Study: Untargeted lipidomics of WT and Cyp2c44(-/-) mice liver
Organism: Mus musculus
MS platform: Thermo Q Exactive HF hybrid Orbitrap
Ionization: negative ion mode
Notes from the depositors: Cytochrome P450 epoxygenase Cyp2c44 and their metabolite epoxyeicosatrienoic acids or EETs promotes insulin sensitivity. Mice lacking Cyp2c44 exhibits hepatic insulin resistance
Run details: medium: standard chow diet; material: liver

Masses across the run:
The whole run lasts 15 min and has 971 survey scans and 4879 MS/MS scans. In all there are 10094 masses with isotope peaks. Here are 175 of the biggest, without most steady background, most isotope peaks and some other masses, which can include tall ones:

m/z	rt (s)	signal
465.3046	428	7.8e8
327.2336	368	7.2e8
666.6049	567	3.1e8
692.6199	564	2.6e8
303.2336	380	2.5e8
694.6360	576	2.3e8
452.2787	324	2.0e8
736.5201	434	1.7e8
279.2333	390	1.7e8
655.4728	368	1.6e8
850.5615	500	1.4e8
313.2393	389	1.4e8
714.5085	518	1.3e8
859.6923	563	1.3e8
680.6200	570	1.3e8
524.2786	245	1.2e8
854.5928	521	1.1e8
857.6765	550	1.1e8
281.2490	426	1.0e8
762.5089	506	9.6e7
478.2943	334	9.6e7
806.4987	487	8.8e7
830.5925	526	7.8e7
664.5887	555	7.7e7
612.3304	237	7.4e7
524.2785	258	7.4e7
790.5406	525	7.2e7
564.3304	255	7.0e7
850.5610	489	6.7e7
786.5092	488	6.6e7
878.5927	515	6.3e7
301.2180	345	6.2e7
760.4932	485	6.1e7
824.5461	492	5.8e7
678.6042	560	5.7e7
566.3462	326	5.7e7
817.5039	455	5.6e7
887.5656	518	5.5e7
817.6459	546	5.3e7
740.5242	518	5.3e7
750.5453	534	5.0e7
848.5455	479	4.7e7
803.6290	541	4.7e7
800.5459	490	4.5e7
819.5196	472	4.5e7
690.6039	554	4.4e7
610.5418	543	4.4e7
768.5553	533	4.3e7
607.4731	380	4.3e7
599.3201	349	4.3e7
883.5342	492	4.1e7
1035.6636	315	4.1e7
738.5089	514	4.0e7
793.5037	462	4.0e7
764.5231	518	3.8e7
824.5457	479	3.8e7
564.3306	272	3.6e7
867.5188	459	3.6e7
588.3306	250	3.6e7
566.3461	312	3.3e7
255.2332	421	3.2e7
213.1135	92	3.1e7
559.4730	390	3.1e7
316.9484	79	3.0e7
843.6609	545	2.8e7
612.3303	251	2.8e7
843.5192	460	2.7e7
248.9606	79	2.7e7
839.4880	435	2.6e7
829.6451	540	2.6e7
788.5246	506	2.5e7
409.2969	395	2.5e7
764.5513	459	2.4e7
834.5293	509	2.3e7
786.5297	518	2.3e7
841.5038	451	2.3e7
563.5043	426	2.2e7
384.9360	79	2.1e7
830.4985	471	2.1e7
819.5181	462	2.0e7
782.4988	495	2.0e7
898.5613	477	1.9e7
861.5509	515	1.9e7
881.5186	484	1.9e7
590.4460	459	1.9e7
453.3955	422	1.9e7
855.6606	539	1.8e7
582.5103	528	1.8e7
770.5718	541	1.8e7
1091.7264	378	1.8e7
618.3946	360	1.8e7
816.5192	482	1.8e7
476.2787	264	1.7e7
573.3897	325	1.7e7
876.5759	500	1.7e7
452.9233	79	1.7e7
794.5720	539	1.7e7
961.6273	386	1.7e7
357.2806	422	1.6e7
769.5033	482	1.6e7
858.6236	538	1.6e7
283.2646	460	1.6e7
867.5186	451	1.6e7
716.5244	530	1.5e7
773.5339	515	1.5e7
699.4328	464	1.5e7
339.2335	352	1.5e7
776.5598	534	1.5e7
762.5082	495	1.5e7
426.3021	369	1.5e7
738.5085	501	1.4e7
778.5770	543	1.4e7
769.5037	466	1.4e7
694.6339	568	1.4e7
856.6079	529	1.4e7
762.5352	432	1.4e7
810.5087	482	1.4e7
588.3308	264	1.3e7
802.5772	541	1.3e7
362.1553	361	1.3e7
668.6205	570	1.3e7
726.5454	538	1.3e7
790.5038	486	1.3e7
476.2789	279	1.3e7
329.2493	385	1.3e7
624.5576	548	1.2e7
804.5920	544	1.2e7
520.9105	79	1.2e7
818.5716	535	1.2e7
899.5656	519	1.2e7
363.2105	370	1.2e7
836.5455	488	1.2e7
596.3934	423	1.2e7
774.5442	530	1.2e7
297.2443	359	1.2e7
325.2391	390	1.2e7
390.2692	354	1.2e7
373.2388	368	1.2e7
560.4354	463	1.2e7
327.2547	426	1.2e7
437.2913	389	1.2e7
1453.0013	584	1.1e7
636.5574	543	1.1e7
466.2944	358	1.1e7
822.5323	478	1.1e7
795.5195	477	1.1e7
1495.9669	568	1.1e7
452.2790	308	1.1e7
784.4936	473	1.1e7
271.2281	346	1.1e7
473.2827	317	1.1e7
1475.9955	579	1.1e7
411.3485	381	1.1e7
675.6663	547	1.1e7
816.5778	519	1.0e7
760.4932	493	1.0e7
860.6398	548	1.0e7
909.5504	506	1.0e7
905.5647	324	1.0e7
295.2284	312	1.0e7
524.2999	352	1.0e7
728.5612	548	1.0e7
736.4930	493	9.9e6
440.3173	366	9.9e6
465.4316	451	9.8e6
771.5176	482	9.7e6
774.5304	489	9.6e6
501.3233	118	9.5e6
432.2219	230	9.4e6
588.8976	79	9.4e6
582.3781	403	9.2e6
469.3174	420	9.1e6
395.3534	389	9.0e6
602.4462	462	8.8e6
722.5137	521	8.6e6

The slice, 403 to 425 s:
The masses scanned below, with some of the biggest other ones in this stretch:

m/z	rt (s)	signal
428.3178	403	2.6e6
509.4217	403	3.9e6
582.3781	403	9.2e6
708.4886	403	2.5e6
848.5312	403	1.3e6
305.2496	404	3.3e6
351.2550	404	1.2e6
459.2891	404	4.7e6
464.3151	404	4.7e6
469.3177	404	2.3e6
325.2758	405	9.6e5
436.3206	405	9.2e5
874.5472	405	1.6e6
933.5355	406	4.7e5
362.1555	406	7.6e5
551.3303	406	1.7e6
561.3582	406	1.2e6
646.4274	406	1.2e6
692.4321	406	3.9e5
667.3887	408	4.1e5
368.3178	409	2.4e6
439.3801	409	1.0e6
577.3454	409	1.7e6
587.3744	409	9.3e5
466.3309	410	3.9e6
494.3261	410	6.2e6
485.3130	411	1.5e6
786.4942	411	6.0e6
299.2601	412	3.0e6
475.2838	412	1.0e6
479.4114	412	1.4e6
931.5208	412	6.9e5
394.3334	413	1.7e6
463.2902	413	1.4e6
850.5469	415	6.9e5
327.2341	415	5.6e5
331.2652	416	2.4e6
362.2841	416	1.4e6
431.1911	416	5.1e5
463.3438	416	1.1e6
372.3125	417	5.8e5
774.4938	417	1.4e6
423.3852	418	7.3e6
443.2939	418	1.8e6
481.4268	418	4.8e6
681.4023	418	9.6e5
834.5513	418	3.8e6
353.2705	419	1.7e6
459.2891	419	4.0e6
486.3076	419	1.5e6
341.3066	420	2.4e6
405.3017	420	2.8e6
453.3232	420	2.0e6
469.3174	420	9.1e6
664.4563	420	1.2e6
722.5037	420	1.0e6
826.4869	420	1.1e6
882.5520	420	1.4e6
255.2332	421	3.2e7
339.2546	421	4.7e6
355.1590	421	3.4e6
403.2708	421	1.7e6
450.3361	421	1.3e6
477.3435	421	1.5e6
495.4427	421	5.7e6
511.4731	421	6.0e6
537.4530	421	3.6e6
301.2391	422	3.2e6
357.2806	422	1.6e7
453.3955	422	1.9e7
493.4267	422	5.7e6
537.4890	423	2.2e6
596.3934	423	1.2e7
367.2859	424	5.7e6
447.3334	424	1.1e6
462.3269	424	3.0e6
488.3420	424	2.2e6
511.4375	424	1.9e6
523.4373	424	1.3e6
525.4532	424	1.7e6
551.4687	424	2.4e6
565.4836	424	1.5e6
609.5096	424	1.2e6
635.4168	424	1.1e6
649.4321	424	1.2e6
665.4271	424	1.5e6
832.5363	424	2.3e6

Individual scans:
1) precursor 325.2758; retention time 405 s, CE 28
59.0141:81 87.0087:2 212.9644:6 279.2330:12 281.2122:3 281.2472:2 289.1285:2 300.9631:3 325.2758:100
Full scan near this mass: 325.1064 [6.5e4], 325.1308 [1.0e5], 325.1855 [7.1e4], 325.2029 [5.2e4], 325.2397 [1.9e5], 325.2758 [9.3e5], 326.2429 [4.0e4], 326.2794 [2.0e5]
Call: Ion C20H37O3-, likely [M-H]- of C20H38O3; structure open. Estimated probability 0.88.
Annotated peaks:
  59.0141 C2H3O2-
  279.2330 C18H31O2- loss of C2H6O
  325.2758 C20H37O3- (precursor)

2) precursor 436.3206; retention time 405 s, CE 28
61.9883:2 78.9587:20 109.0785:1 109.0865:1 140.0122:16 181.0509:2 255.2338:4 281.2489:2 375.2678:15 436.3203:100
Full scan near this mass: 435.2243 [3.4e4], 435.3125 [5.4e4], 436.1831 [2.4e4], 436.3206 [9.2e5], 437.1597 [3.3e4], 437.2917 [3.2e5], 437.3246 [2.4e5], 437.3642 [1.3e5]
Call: Ranked ion formulas (unconfirmed): C22H47NO5P-, score 0.69. If C22H47NO5P-: peaks explained: 375.2678 C20H40O4P-, 281.2489 C18H33O2-, 255.2338 C16H31O2-, 140.0122 C2H7NO4P-, 78.9587 O3P-. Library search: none.

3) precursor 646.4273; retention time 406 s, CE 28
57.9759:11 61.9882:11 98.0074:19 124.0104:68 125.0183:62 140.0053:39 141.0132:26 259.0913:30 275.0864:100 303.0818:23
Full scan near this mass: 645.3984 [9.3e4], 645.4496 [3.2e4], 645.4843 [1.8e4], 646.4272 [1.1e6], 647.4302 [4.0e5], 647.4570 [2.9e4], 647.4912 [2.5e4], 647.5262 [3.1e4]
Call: Ranked ion formulas (unconfirmed): C36H60N3O5S-, score 0.09. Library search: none.

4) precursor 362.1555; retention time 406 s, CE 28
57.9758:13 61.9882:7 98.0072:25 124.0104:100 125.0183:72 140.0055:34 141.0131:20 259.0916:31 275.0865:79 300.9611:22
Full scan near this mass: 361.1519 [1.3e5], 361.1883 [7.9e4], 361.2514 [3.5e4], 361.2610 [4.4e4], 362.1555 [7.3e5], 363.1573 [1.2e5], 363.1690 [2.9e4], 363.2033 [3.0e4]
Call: Ranked ion formulas (unconfirmed): C18H24N3O3S-, score 0.38. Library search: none.

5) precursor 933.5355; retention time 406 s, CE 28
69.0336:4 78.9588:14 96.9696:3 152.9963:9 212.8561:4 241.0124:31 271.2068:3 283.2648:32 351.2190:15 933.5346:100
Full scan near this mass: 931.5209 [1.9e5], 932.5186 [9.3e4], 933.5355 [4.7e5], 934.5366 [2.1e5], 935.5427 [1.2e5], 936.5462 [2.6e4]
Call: Likely the lipid PI 38:4;O3 (C47H83O16P, [M-H]-). Estimated probability 0.82.
Annotated peaks:
  78.9588 O3P-
  96.9696 H2O4P-
  152.9963 C3H6O5P-
  241.0124 C6H10O8P-
  271.2068 C19H27O-
  283.2648 C18H35O2-
  351.2190 C20H31O5-
  933.5346 C47H82O16P- (precursor)

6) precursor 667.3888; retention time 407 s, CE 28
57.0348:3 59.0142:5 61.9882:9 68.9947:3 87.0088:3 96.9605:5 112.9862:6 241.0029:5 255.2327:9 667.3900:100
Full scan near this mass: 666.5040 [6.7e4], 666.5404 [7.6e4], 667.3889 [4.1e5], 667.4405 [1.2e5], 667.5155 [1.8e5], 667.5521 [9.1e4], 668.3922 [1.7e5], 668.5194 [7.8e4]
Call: Fragments with one fitting formula: 87.0088 C3H3O3-, 59.0142 C2H3O2-, 57.0348 C3H5O-. Formula: undetermined. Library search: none. The spectrum may be mixed.

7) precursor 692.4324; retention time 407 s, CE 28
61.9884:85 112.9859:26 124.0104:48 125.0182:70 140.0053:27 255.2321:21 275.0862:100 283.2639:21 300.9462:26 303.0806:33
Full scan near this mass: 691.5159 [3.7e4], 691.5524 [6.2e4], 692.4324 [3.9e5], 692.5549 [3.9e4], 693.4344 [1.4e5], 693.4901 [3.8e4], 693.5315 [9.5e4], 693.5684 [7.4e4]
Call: Formula: undetermined. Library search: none.

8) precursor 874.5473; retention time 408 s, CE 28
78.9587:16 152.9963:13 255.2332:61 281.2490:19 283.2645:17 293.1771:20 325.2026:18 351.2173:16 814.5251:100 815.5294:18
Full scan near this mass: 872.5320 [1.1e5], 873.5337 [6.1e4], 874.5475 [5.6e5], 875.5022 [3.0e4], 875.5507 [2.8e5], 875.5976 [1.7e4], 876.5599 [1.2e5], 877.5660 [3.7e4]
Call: Ion formula probably C45H81NO13P-. Estimated probability 0.63.
Annotated peaks:
  78.9587 O3P-
  152.9963 C3H6O5P-
  255.2332 C16H31O2-
  281.2490 C18H33O2-
  283.2645 C18H35O2-
  293.1771 C17H25O4-
  325.2026 C18H29O5-
  351.2173 C20H31O5-
  814.5251 C43H77NO11P- loss of C2H4O2

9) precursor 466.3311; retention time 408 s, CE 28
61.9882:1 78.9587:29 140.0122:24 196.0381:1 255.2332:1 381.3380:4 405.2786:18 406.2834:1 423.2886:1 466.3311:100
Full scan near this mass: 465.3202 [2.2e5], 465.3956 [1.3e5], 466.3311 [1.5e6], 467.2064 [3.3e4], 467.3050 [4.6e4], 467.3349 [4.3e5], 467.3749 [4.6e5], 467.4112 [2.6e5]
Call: A weak lead: LPE O-18:0, C23H50NO6P, [M-H]-. Estimated probability 0.66.
Annotated peaks:
  78.9587 O3P-
  140.0122 C2H7NO4P-
  196.0381 C5H11NO5P-
  405.2786 C21H42O5P- loss of C2H7NO
  466.3311 C23H49NO6P- (precursor)

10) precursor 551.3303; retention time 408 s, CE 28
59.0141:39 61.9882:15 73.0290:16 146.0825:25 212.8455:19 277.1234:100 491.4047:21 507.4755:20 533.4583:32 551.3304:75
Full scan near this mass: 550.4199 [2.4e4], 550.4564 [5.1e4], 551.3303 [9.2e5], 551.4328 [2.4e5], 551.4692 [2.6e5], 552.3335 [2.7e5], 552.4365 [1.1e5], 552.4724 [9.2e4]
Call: Ion formula probably C27H52ClN2O5S-. A better scan would help confirm this. Estimated probability 0.79.
Annotated peaks:
  59.0141 C2H3O2-
  73.0290 C3H5O2-
  146.0825 C6H12NO3-
  551.3304 C27H52ClN2O5S- (precursor)

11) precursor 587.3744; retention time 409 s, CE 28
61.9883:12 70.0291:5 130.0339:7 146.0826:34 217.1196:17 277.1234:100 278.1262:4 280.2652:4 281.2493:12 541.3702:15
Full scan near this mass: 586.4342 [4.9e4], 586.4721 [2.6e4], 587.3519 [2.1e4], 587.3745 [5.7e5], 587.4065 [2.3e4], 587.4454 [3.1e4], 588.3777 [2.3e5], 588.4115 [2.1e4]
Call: Ion formula probably C30H55N2O7S-. Estimated probability 0.78.
Annotated peaks:
  70.0291 C3H4NO-
  130.0339 C5H8NOS-
  146.0826 C6H12NO3-
  217.1196 C9H17N2O4-
  281.2493 C18H33O2-
  541.3702 C29H53N2O5S- loss of CH2O2

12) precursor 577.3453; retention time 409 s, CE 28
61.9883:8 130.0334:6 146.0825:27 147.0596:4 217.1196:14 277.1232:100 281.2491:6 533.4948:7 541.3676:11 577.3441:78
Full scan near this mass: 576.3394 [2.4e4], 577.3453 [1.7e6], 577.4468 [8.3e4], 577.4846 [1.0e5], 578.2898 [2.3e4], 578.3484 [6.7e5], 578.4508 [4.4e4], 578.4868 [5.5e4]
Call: Ion C29H54ClN2O5S-, likely [M+Cl]- of C29H54N2O5S; structure open. Another ion of the same compound would help confirm this. Estimated probability 0.76.
Annotated peaks:
  130.0334 C5H8NOS-
  146.0825 C6H12NO3-
  217.1196 C9H17N2O4-
  281.2491 C18H33O2-
  541.3676 C29H53N2O5S- loss of HCl
  577.3441 C29H54ClN2O5S- (precursor)

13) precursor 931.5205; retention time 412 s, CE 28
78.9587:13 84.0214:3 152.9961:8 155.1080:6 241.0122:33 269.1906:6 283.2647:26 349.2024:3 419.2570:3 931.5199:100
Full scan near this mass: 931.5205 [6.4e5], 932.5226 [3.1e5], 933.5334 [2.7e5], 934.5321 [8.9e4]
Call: Ion C47H80O16P-, likely [M-H]- of C47H81O16P; structure open. Estimated probability 0.80.
Candidates for C47H81O16P [M-H]-, with the chance of each:
  6% CCC=CCC(O)C=CC1C2CC(OO2)C1CC=CCCCC(=O)OC(COC(=O)CCCCCCCCCCCCCCCCC)COP(=O)(O)OC1C(O)C(O)C(O)C(O)C1O
  94% not listed
Annotated peaks:
  78.9587 O3P-
  152.9961 C3H6O5P-
  155.1080 C9H15O2-
  241.0122 C6H10O8P-
  269.1906 C19H25O-
  283.2647 C18H35O2-
  349.2024 C20H29O5-
  419.2570 C21H40O6P-
  931.5199 C47H80O16P- (precursor)

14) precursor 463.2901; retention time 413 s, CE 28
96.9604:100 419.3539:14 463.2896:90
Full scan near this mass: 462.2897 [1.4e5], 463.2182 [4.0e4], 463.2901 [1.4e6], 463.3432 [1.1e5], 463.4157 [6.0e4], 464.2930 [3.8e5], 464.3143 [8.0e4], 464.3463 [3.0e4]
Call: Ion formula probably C27H43O4S-. Estimated probability 0.50.
Annotated peaks:
  96.9604 HO4S-
  463.2896 C27H43O4S- (precursor)

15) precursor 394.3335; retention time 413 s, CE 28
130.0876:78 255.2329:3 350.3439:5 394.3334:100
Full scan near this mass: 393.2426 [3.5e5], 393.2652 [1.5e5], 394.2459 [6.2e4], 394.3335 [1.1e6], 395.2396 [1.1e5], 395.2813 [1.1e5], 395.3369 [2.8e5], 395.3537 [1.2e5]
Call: Ion C24H44NO3-, likely [M-H]- of C24H45NO3; structure open. Estimated probability 0.99.
Annotated peaks:
  130.0876 C6H12NO2-
  255.2329 C16H31O2-
  350.3439 C23H44NO- loss of CO2
  394.3334 C24H44NO3- (precursor)

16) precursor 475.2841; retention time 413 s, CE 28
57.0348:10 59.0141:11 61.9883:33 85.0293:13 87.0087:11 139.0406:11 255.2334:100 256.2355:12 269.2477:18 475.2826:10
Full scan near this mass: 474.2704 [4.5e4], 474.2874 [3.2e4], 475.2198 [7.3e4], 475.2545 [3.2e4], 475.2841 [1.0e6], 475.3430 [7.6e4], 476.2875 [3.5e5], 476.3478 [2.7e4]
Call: Fragments with one fitting formula: 139.0406 C7H7O3-, 87.0087 C3H3O3-, 85.0293 C4H5O2-, 59.0141 C2H3O2-, 57.0348 C3H5O-. Formula: undetermined. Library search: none.

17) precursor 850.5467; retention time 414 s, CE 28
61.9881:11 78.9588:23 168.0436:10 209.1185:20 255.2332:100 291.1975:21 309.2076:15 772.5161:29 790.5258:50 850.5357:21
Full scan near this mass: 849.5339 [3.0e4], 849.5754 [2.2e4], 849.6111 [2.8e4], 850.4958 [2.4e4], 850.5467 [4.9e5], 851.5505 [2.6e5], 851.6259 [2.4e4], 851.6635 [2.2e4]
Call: Precursor loses C2H4O2 to 790.5258. Formula: undetermined. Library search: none.

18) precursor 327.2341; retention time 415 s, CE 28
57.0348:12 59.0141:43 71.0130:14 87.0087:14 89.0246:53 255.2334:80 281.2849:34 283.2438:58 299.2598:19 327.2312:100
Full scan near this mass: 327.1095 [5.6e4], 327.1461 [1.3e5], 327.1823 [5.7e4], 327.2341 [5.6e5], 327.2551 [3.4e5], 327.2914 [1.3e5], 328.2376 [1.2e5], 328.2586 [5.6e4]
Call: Precursor loses CO2 to 283.2438. Fragments with one fitting formula: 89.0246 C3H5O3-, 87.0087 C3H3O3-, 59.0141 C2H3O2-, 57.0348 C3H5O-. Formula: undetermined. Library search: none. The spectrum may be mixed.

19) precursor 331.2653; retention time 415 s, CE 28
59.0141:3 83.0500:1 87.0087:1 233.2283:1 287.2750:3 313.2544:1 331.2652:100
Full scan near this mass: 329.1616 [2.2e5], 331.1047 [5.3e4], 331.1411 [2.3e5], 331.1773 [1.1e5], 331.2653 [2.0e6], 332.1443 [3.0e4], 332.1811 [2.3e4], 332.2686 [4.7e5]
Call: A weak lead: FA 22:4, C22H36O2, [M-H]-. Estimated probability 0.55.
Annotated peaks:
  59.0141 C2H3O2-
  83.0500 C5H7O-
  233.2283 C17H29- loss of C5H6O2
  287.2750 C21H35- loss of CO2
  313.2544 C22H33O- loss of H2O
  331.2652 C22H35O2- (precursor)

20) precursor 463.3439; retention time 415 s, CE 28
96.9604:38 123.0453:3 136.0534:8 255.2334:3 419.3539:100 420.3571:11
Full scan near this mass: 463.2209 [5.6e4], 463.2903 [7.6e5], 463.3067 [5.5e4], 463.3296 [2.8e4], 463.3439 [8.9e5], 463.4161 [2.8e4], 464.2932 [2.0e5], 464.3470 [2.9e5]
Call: Composition C28H47O5-; not identified further. Estimated probability 0.98. Class: Prenol lipids.
Annotated peaks:
  419.3539 C27H47O3- loss of CO2

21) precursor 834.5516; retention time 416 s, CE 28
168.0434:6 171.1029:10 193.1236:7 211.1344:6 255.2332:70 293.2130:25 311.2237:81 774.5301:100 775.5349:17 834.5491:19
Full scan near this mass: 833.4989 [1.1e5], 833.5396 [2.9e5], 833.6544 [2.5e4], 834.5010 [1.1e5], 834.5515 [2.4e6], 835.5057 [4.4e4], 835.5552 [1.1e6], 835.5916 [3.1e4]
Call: Likely the lipid PC 34:2;O2 (C42H80NO10P, [M+HCOO]-). Estimated probability 0.90.
Annotated peaks:
  168.0434 C4H11NO4P-
  171.1029 C9H15O3-
  193.1236 C12H17O2-
  211.1344 C12H19O3-
  255.2332 C16H31O2-
  293.2130 C18H29O3-
  311.2237 C18H31O4-
  774.5301 C41H77NO10P- loss of C2H4O2
  834.5491 C43H81NO12P- (precursor)

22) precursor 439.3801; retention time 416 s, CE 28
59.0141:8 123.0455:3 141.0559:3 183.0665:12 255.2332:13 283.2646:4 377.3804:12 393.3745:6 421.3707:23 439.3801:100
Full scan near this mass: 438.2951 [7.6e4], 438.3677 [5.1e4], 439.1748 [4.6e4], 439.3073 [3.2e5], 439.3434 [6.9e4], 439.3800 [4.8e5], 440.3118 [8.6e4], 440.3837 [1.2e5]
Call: Composition C27H51O4-; not identified further. Estimated probability 0.99.
Annotated peaks:
  59.0141 C2H3O2-
  123.0455 C7H7O2-
  141.0559 C7H9O3-
  255.2332 C16H31O2-
  283.2646 C18H35O2-
  377.3804 C26H49O- loss of CH2O3
  393.3745 C26H49O2- loss of CH2O2
  421.3707 C27H49O3- loss of H2O
  439.3801 C27H51O4- (precursor)

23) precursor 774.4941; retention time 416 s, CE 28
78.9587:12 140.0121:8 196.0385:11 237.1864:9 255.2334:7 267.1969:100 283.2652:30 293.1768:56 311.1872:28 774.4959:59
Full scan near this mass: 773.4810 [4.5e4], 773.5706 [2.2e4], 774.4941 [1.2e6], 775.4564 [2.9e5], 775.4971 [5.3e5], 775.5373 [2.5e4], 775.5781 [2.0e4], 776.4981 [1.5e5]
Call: Ion formula probably C40H73NO11P-.
Annotated peaks:
  78.9587 O3P-
  140.0121 C2H7NO4P-
  196.0385 C5H11NO5P-
  237.1864 C15H25O2-
  255.2334 C16H31O2-
  267.1969 C16H27O3-
  283.2652 C18H35O2-
  293.1768 C17H25O4-
  311.1872 C17H27O5-
  774.4959 C40H73NO11P- (precursor)

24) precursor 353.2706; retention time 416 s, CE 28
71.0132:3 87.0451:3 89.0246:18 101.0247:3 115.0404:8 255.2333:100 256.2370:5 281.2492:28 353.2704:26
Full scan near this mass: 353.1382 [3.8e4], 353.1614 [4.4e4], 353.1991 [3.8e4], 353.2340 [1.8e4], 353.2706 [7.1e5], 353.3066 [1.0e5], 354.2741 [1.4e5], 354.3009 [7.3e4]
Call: Ion formula probably C21H37O4-. Estimated probability 0.67. Class: Fatty Acyls.
Annotated peaks:
  89.0246 C3H5O3-
  115.0404 C5H7O3-
  255.2333 C16H31O2- loss of C5H6O2
  281.2492 C18H33O2- loss of C3H4O2
  353.2704 C21H37O4- (precursor)

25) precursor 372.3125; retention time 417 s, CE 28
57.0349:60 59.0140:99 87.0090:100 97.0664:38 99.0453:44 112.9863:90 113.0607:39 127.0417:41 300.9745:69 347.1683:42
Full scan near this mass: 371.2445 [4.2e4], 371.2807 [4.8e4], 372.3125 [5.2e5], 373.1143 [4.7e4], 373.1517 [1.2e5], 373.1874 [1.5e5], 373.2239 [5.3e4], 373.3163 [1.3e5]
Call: Composition C21H42NO4-; not identified further. Estimated probability 0.93.
Candidates for C20H41NO2 [M+HCOO]-, with the chance of each:
  7% NAE 18:0, CCCCCCCCCCCCCCCCCC(=O)NCCO
  3% N,N-Dimethylsphingosine, CCCCCCCCCCCCCC=CC(O)C(CO)N(C)C
  90% not listed
Annotated peaks:
  57.0349 C3H5O-
  59.0140 C2H3O2-
  87.0090 C3H3O3-
  97.0664 C6H9O-
  99.0453 C5H7O2-
  113.0607 C6H9O2-

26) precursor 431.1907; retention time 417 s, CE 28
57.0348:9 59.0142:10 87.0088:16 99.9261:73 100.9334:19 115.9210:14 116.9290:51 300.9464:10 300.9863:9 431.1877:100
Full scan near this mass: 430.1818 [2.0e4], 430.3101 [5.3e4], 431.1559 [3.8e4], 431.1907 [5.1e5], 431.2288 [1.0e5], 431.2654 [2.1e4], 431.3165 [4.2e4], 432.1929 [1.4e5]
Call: Fragments with one fitting formula: 87.0088 C3H3O3-, 59.0142 C2H3O2-, 57.0348 C3H5O-. Formula: undetermined. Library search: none.

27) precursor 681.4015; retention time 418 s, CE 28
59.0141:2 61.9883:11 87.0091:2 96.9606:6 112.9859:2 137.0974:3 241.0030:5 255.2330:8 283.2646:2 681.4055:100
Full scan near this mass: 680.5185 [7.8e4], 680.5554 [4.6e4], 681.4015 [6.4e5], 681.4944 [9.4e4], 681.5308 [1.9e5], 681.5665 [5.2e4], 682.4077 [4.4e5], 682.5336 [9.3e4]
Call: Fragments with one fitting formula: 137.0974 C9H13O-, 87.0091 C3H3O3-, 59.0141 C2H3O2-. Formula: undetermined. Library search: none.

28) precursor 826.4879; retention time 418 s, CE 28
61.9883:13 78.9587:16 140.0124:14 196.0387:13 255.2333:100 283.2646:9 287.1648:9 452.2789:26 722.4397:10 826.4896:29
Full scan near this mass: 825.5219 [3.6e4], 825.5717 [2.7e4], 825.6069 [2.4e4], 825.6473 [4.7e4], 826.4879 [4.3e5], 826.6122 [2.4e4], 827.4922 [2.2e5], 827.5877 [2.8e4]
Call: Composition C43H73NO12P-; not identified further. Estimated probability 0.96.
Annotated peaks:
  78.9587 O3P-
  140.0124 C2H7NO4P-
  196.0387 C5H11NO5P-
  255.2333 C16H31O2-
  283.2646 C18H35O2-
  287.1648 C18H23O3-
  452.2789 C21H43NO7P-
  722.4397 C39H65NO9P-
  826.4896 C43H73NO12P- (precursor)

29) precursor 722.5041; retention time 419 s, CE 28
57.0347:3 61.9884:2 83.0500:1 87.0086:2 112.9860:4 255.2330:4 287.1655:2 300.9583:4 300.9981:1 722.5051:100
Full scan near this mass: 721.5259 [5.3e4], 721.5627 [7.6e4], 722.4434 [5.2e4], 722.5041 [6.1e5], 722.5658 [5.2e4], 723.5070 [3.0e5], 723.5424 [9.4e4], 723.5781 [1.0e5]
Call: Fragments with one fitting formula: 87.0086 C3H3O3-, 57.0347 C3H5O-. Formula: undetermined. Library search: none.

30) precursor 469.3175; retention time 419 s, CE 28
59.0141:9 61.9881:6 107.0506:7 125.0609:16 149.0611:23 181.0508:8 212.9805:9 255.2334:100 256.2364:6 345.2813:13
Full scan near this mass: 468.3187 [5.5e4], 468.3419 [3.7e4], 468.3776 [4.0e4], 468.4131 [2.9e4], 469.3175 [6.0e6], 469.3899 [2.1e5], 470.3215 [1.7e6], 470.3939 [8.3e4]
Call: Composition C26H45O7-; not identified further. Estimated probability 0.99.
Annotated peaks:
  59.0141 C2H3O2-
  107.0506 C7H7O-
  125.0609 C7H9O2-
  149.0611 C9H9O2-
  181.0508 C9H9O4-
  255.2334 C16H31O2-
  345.2813 C23H37O2-

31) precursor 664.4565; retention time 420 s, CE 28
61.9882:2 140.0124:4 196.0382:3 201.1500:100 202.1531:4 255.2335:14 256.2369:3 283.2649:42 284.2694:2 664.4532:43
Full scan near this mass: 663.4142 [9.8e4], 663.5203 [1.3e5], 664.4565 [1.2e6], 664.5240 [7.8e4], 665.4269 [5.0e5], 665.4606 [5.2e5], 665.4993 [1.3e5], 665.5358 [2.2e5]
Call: Composition C34H67NO9P-; not identified further. Estimated probability 0.94.
Annotated peaks:
  201.1500 C11H21O3-
  255.2335 C16H31O2-
  283.2649 C18H35O2-
  664.4532 C34H67NO9P- (precursor)

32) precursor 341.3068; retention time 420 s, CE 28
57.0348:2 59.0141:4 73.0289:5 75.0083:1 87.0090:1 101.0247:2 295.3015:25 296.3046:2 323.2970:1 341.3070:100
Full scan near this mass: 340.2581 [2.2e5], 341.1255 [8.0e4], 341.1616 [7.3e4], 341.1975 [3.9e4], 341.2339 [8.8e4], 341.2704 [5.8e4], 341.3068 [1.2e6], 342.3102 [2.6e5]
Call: Composition C21H41O3-; not identified further. Estimated probability 1.00.
Annotated peaks:
  57.0348 C3H5O-
  59.0141 C2H3O2-
  73.0289 C3H5O2-
  75.0083 C2H3O3-
  87.0090 C3H3O3-
  101.0247 C4H5O3-
  295.3015 C20H39O- loss of CH2O2
  323.2970 C21H39O2- loss of H2O
  341.3070 C21H41O3- (precursor)

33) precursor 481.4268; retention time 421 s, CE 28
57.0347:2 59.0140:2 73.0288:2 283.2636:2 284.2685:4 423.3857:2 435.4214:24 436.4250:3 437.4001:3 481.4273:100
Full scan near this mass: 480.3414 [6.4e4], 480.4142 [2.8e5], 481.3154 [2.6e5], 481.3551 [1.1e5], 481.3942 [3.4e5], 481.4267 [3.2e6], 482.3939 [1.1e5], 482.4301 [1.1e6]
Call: Composition C30H57O4-; not identified further. Estimated probability 0.99.
Annotated peaks:
  57.0347 C3H5O-
  59.0140 C2H3O2-
  73.0288 C3H5O2-
  283.2636 C18H35O2-
  423.3857 C27H51O3- loss of C3H6O
  435.4214 C29H55O2- loss of CH2O2
  437.4001 C28H53O3- loss of C2H4O
  481.4273 C30H57O4- (precursor)

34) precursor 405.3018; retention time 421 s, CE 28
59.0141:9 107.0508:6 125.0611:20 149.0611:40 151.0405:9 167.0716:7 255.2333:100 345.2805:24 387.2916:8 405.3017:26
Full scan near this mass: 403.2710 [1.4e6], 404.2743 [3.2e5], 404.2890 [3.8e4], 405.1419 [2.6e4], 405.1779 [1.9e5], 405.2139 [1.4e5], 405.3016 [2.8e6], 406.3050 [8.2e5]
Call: Appears at about the same time as scan 30, and together they fit one molecule, C25H44O5, as [M+HCOO]- there and [M-H-H2O]- here. The ion is then C25H41O4-.
Annotated peaks:
  59.0141 C2H3O2-
  107.0508 C7H7O-
  125.0611 C7H9O2-
  149.0611 C9H9O2-
  151.0405 C8H7O3-
  167.0716 C9H11O3-
  255.2333 C16H31O2-
  345.2805 C23H37O2- loss of C2H4O2
  387.2916 C25H39O3- loss of H2O
  405.3017 C25H41O4- (precursor)

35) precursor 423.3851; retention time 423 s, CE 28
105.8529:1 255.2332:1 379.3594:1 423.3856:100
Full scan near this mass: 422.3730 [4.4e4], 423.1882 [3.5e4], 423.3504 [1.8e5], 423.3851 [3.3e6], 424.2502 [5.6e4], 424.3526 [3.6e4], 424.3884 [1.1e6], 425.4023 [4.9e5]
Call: Ion C27H51O3-, likely [M-H]- of C27H52O3; structure open. Estimated probability 0.97.
Annotated peaks:
  255.2332 C16H31O2-
  379.3594 C25H47O2- loss of C2H4O
  423.3856 C27H51O3- (precursor)

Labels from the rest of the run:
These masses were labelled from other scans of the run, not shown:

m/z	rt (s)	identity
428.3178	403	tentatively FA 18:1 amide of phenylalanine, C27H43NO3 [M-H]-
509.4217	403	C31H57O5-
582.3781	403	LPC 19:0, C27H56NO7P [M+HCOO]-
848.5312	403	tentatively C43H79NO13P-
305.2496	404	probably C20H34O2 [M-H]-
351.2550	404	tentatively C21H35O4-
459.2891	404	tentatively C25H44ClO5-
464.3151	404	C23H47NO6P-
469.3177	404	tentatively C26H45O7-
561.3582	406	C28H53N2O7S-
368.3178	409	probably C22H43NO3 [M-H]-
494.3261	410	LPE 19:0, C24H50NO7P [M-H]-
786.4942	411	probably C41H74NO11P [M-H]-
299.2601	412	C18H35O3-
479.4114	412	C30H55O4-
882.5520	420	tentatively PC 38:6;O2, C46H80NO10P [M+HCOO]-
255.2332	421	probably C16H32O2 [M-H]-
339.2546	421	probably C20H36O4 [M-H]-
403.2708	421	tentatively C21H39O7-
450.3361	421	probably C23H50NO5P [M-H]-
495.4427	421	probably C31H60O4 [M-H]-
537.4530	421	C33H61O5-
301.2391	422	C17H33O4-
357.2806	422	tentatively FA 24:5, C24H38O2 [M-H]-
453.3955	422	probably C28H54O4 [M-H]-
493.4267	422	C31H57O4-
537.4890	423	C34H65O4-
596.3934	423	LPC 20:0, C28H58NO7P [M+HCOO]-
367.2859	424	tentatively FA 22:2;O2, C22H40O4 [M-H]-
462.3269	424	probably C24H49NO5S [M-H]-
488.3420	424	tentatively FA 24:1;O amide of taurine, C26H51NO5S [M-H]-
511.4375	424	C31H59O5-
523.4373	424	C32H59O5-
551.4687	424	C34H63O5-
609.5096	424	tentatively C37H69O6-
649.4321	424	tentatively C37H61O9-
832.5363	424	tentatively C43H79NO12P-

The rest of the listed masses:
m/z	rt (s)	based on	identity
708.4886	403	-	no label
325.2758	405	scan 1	probably C20H38O3 [M-H]-
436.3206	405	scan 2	no label
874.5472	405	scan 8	tentatively C45H81NO13P-
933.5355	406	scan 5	likely PI 38:4;O3, C47H83O16P [M-H]-
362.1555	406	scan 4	no label
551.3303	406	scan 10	tentatively C27H52ClN2O5S-
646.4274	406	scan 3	no label
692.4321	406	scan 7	no label
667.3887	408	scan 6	no label
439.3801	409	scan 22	C27H51O4-
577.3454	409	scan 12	probably C29H54N2O5S [M+Cl]-
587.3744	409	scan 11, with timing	probably [M+HCOO]- of the molecule that gives 577.3454 (C29H54N2O5S)
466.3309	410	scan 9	tentatively LPE O-18:0, C23H50NO6P [M-H]-
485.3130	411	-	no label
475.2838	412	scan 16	no label
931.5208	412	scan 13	probably C47H81O16P [M-H]-
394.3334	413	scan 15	probably C24H45NO3 [M-H]-
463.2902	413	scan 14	tentatively C27H43O4S-
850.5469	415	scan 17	no label
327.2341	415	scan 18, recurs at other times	no label (perhaps background, or a peak's tail)
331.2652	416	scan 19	tentatively FA 22:4, C22H36O2 [M-H]-
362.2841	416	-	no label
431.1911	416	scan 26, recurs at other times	no label (perhaps background, or a peak's tail)
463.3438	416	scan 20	C28H47O5-
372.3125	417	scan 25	C21H42NO4-
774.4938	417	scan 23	tentatively C40H73NO11P-
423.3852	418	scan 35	probably C27H52O3 [M-H]-
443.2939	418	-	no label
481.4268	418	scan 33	C30H57O4-
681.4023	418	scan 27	no label
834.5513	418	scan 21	likely PC 34:2;O2, C42H80NO10P [M+HCOO]-
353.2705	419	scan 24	tentatively C21H37O4-
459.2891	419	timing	probably [M+Cl]- of the molecule that gives 469.3174 (C25H44O5)
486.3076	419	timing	probably [M+NO3]- of the molecule that gives 469.3174 (C25H44O5)
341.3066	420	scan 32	C21H41O3-
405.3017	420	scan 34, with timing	probably [M-H-H2O]- of the molecule that gives 469.3174 (C25H44O5)
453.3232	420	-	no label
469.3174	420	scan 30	C26H45O7-, which with 459.2891, 486.3076 and 405.3017 fits [M+HCOO]- of C25H44O5
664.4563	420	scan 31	C34H67NO9P-
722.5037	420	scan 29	no label
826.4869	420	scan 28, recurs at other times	C43H73NO12P- (perhaps background, or a peak's tail)
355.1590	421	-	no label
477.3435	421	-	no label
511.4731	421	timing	probably [2M-H]- of the molecule that gives 255.2332 (C16H32O2)
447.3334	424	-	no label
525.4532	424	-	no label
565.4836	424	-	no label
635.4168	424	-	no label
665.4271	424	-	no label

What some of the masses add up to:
- At 409 s, 2 masses probably come from one molecule, C29H54N2O5S: 577.3454 [M+Cl]- and 587.3744 [M+HCOO]-.
- At 420 s, 4 masses probably come from one molecule, C25H44O5: 469.3174 [M+HCOO]-, 459.2891 [M+Cl]-, 486.3076 [M+NO3]- and 405.3017 [M-H-H2O]-.
- At 421 s, 2 masses probably come from one molecule, C16H32O2: 255.2332 [M-H]- and 511.4731 [2M-H]-.